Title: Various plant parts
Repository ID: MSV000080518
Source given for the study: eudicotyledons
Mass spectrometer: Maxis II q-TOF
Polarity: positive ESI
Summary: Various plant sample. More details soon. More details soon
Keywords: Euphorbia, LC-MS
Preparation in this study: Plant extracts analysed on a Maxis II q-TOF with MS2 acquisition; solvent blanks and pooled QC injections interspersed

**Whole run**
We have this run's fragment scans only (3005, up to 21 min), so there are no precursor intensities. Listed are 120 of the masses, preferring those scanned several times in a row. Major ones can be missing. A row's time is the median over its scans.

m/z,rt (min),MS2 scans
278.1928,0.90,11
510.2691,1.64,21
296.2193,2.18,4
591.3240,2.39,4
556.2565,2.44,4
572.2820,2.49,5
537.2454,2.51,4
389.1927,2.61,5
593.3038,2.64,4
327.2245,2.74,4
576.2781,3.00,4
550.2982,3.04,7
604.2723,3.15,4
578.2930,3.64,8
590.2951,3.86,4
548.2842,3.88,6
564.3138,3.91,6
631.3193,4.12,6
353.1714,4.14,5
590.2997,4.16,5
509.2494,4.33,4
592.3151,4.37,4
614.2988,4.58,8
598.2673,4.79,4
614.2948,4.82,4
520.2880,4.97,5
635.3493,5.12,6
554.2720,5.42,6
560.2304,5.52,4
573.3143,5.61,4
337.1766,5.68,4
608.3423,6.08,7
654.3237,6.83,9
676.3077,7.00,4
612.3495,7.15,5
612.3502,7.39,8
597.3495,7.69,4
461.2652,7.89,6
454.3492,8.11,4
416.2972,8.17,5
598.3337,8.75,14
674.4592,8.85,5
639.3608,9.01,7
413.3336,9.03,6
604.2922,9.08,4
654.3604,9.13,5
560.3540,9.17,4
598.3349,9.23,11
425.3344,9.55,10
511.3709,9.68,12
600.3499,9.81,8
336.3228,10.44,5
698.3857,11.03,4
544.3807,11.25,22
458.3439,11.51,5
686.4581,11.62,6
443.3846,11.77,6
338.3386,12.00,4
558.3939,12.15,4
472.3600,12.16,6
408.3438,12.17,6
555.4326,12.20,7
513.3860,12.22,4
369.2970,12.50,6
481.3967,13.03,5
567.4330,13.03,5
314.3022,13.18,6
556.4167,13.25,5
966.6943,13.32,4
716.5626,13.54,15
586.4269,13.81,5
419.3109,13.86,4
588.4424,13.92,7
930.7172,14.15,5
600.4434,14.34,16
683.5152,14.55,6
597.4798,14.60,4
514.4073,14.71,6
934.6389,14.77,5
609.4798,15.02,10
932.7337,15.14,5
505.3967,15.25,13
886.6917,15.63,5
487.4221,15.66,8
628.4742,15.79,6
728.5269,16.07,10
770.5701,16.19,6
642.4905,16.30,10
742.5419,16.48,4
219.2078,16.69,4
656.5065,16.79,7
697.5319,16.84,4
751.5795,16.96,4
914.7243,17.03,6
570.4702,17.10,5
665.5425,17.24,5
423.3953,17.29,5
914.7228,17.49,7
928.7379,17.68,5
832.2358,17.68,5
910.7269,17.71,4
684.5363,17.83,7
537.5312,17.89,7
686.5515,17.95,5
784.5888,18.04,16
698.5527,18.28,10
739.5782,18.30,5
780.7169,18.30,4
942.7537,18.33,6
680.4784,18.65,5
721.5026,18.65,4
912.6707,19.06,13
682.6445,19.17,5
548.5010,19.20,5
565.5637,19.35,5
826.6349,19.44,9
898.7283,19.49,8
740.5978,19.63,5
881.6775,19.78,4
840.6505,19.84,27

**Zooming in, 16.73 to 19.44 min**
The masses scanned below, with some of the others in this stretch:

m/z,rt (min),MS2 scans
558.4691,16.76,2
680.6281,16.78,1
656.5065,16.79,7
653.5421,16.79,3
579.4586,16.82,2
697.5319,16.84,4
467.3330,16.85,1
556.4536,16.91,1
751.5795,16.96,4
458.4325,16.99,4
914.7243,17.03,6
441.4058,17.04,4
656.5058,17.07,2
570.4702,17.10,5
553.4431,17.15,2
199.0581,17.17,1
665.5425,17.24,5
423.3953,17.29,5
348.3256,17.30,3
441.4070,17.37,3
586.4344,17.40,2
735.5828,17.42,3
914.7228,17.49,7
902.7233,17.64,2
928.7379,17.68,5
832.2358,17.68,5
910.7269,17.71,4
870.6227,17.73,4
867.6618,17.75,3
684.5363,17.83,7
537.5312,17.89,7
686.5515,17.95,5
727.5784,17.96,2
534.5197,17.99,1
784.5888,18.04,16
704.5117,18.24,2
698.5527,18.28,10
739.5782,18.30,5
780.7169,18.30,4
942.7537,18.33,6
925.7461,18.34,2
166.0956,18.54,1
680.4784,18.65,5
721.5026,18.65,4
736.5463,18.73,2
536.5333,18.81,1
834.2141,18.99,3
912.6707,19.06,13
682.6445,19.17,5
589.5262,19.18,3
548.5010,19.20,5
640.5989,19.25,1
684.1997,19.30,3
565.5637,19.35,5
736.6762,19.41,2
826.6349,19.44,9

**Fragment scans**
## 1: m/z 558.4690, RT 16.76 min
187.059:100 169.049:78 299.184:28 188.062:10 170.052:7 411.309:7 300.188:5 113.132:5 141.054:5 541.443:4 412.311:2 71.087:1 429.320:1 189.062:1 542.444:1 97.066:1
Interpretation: Ion C32H64NO6+, likely [M+NH4]+ of C32H60O6; structure open. Confidence 0.99. Likely class: Fatty Acyls.
Fragment ions:
- 113.132 = C8H17+
- 141.054 = C7H9O3+
- 169.049 = C8H9O4+
- 187.059 = C8H11O5+
- 299.184 = C16H27O5+
- 541.443 = C32H61O6+
Candidates for C32H60O6 [M+NH4]+, with the chance of each:
- tris(2-ethylhexyl) pentane-1,3,5-tricarboxylate, CCCCC(CC)COC(=O)CCC(CCC(=O)OCC(CC)CCCC)C(=O)OCC(CC)CCCC, p=7%
- trioctyl pentane-1,1,1-tricarboxylate, CCCCCCCCOC(=O)C(CCCC)(C(=O)OCCCCCCCC)C(=O)OCCCCCCCC, p=3%
- none of these, p=90%

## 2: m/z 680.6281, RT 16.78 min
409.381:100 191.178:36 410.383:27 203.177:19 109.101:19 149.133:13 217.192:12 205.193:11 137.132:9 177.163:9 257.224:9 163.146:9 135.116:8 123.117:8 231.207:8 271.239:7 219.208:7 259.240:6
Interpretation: Ion C46H82NO2+, likely [M+NH4]+ of C46H78O2; structure open. Confidence 0.99. Likely class: Prenol lipids.
Fragment ions:
- 109.101 = C8H13+
- 123.117 = C9H15+
- 135.116 = C10H15+
- 137.132 = C10H17+
- 149.133 = C11H17+
- 177.163 = C13H21+
- 191.178 = C14H23+
- 203.177 = C15H23+
- 205.193 = C15H25+
- 217.192 = C16H25+
- 219.208 = C16H27+
- 257.224 = C19H29+
- 259.240 = C19H31+
- 271.239 = C20H31+
- 409.381 = C30H49+
Candidates for C46H78O2 [M+NH4]+, with the chance of each:
- lanosteryl palmitoleate, CCCCCCC=CCCCCCCCC(=O)OC1CCC2(C)C3=C(CCC2C1(C)C)C1(C)CCC(C(C)CCC=C(C)C)C1(C)CC3, p=12%
- C=C(C)C1CCC2(C)CCC3(C)C(CCC4C5(C)CCC(OC(=O)CCCCCCCC=CCCCCCC)C(C)(C)C5CCC43C)C12 (in silico), p=5%
- none of these, p=83%

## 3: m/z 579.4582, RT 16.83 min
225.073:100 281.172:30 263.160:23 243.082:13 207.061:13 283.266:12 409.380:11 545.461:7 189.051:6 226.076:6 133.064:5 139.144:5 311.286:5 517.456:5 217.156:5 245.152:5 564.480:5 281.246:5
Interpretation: Tentative formulas, best first: C33H64NaO6+ 0.12.

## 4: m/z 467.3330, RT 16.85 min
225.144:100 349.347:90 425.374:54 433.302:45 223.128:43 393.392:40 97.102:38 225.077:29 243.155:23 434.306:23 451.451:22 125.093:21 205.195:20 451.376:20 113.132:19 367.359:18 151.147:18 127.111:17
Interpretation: Small ions: 113.132 C8H17+, 97.102 C7H13+.

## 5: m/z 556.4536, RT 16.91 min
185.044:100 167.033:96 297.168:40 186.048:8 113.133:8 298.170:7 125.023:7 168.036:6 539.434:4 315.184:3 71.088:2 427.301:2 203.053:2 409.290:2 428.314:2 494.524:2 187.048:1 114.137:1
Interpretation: Ion C32H62NO6+, likely [M+NH4]+ of C32H58O6; structure open. A better scan would help confirm this. Confidence 0.83.
Fragment ions:
- 113.133 = C8H17+
- 125.023 = C6H5O3+
- 167.033 = C8H7O4+
- 185.044 = C8H9O5+
- 297.168 = C16H25O5+
- 539.434 = C32H59O6+

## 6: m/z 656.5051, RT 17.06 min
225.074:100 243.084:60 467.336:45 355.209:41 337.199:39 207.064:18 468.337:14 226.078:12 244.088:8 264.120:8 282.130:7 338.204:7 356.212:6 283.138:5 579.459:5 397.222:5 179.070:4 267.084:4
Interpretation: Ion C37H70NO8+, likely [M+NH4]+ of C37H66O8; structure open. Confidence 0.94. Likely class: Carboxylic acids and derivatives.
Fragment ions:
- 179.070 = C10H11O3+
- 207.064 = C11H11O4+
- 225.074 = C11H13O5+
- 243.084 = C11H15O6+
- 283.138 = C11H23O8+
- 337.199 = C19H29O5+
- 467.336 = C27H47O6+
- 579.459 = C35H63O6+

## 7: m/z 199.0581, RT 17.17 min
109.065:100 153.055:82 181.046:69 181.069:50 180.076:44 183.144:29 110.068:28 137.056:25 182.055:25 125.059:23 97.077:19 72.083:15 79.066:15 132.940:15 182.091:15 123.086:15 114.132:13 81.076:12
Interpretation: Losses from the precursor: C2H2O3 to 125.059.

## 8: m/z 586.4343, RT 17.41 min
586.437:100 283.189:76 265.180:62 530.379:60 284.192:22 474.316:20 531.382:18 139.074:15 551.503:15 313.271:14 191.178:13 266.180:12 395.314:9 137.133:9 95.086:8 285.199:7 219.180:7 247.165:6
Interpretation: Small ions: 137.133 C10H17+, 95.086 C7H11+.

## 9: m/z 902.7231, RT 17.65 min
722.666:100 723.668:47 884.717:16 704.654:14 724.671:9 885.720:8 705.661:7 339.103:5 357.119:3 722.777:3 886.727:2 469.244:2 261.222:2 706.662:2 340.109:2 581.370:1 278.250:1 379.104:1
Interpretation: Losses from the precursor: H2O to 884.717, C6H12O6 to 722.666.

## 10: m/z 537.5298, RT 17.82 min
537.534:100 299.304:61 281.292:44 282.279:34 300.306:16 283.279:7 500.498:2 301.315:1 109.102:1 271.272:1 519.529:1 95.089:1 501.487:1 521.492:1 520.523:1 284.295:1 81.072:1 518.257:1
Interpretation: [M+H]+ of C34H68N2O2; a weak lead is N-[2-(hexadecanoylamino)ethyl]hexadecanamide, CCCCCCCCCCCCCCCC(=O)NCCNC(=O)CCCCCCCCCCCCCCC or something close to it. Confidence 0.66. Likely class: Fatty Acyls.
Fragment ions:
- 281.292 = C18H37N2+
- 282.279 = C18H36NO+
- 299.304 = C18H39N2O+
- 537.534 = C34H69N2O2+ precursor

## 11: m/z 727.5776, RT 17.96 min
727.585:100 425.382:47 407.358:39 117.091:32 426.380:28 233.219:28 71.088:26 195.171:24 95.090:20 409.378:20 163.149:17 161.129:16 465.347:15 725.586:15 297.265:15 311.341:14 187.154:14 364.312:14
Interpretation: Small ions: 163.149 C12H19+.

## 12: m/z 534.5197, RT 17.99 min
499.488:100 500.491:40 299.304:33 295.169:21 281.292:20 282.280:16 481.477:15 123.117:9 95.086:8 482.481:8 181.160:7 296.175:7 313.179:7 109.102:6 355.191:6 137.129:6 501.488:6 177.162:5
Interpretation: Small ions: 123.117 C9H15+, 109.102 C8H13+, 95.086 C7H11+.

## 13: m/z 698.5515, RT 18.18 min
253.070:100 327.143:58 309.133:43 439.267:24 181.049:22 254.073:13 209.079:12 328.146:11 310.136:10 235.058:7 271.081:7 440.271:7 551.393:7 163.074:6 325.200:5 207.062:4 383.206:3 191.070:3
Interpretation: Ion C40H76NO8+, likely [M+NH4]+ of C40H72O8; structure open. A better scan would help confirm this. Confidence 0.79.
Fragment ions:
- 163.074 = C10H11O2+
- 181.049 = C9H9O4+
- 207.062 = C11H11O4+
- 209.079 = C11H13O4+
- 235.058 = C12H11O5+
- 253.070 = C12H13O6+
- 271.081 = C12H15O7+
- 309.133 = C16H21O6+
- 325.200 = C18H29O5+
- 327.143 = C16H23O7+

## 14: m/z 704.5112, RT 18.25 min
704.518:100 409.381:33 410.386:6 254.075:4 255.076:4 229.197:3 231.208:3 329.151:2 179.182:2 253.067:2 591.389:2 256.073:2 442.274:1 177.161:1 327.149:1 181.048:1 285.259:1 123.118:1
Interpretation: Tentative formulas, best first: C41H70NO8+ 0.25.

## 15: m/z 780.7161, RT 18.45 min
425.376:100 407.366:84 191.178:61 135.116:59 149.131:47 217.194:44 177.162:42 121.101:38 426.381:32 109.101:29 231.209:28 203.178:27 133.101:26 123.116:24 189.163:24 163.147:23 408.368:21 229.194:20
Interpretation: Not annotated.

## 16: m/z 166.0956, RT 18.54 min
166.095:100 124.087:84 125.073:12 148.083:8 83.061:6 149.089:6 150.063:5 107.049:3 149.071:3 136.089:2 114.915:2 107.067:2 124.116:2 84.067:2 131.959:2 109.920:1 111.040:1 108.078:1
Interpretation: Ion C8H12N3O+, likely [M+H]+ of C8H11N3O; structure open. A better scan would help confirm this. Confidence 0.73.
Fragment ions:
- 83.061 = C4H7N2+
- 124.087 = C6H10N3+

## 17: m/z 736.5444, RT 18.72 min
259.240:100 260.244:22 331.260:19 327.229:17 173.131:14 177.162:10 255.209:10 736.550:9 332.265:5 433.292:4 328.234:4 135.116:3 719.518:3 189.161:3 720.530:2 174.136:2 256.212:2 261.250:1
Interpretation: Tentative formulas, best first: C41H74N3O8+ 0.13.

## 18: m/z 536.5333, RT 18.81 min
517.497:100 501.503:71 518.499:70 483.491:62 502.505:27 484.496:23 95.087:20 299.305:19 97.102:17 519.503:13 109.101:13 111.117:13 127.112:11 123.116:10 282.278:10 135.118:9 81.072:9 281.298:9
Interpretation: Small ions: 135.118 C10H15+, 111.117 C8H15+, 97.102 C7H13+, 95.087 C7H11+.

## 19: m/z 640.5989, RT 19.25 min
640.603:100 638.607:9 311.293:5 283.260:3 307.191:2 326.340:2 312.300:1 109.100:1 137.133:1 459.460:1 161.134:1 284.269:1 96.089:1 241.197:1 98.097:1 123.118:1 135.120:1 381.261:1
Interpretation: Small ions: 137.133 C10H17+, 123.118 C9H15+, 98.097 C6H12N+.

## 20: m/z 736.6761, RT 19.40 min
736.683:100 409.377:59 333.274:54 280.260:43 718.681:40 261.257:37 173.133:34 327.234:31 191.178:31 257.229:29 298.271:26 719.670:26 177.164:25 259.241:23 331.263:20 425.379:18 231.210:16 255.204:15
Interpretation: Unknown.

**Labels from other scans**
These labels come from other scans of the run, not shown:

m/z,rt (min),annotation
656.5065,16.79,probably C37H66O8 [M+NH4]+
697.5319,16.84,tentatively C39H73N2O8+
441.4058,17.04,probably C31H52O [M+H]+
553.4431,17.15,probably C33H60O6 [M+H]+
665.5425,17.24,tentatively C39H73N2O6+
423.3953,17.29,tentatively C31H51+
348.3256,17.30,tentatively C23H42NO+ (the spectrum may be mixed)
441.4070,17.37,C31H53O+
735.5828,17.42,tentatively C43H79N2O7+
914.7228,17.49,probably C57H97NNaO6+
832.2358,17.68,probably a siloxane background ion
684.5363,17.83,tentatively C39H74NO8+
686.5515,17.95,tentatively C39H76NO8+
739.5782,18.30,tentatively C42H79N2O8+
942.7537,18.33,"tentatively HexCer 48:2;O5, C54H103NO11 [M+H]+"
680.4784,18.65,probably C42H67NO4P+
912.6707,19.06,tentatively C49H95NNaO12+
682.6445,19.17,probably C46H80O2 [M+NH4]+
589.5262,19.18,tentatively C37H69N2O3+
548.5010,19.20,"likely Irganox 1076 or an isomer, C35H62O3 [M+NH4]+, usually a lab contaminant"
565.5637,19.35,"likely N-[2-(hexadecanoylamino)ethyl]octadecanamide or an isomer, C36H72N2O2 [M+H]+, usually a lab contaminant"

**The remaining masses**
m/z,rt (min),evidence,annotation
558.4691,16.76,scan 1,probably C32H60O6 [M+NH4]+
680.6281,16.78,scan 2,probably C46H78O2 [M+NH4]+
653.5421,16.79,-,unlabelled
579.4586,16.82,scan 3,unlabelled
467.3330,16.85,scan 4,unlabelled
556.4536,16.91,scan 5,probably C32H58O6 [M+NH4]+
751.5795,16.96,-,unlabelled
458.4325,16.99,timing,probably [M+NH4]+ of the molecule that gives 441.4058 (C31H52O)
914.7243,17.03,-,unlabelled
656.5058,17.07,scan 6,probably C37H66O8 [M+NH4]+
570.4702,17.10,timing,probably [M+NH4]+ of the molecule that gives 553.4431 (C33H60O6)
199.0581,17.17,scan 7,unlabelled
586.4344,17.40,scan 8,unlabelled
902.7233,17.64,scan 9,unlabelled
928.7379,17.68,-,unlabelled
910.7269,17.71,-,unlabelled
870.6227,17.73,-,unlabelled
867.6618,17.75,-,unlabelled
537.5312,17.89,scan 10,"tentatively N-[2-(hexadecanoylamino)ethyl]hexadecanamide or an isomer, C34H68N2O2 [M+H]+, usually a lab contaminant"
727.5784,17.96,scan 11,unlabelled
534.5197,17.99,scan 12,unlabelled
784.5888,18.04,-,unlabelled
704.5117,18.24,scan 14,unlabelled
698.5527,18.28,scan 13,probably C40H72O8 [M+NH4]+
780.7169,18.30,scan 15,unlabelled
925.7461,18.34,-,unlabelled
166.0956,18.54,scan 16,probably C8H11N3O [M+H]+
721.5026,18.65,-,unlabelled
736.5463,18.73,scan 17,unlabelled
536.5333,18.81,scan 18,unlabelled
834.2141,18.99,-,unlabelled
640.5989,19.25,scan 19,unlabelled
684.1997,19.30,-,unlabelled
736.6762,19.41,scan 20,unlabelled
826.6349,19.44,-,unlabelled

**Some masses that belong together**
- At 17.04 min, 2 masses probably come from one molecule, C31H52O: 441.4058 [M+H]+ and 458.4325 [M+NH4]+.
- At 17.15 min, 2 masses probably come from one molecule, C33H60O6: 553.4431 [M+H]+ and 570.4702 [M+NH4]+.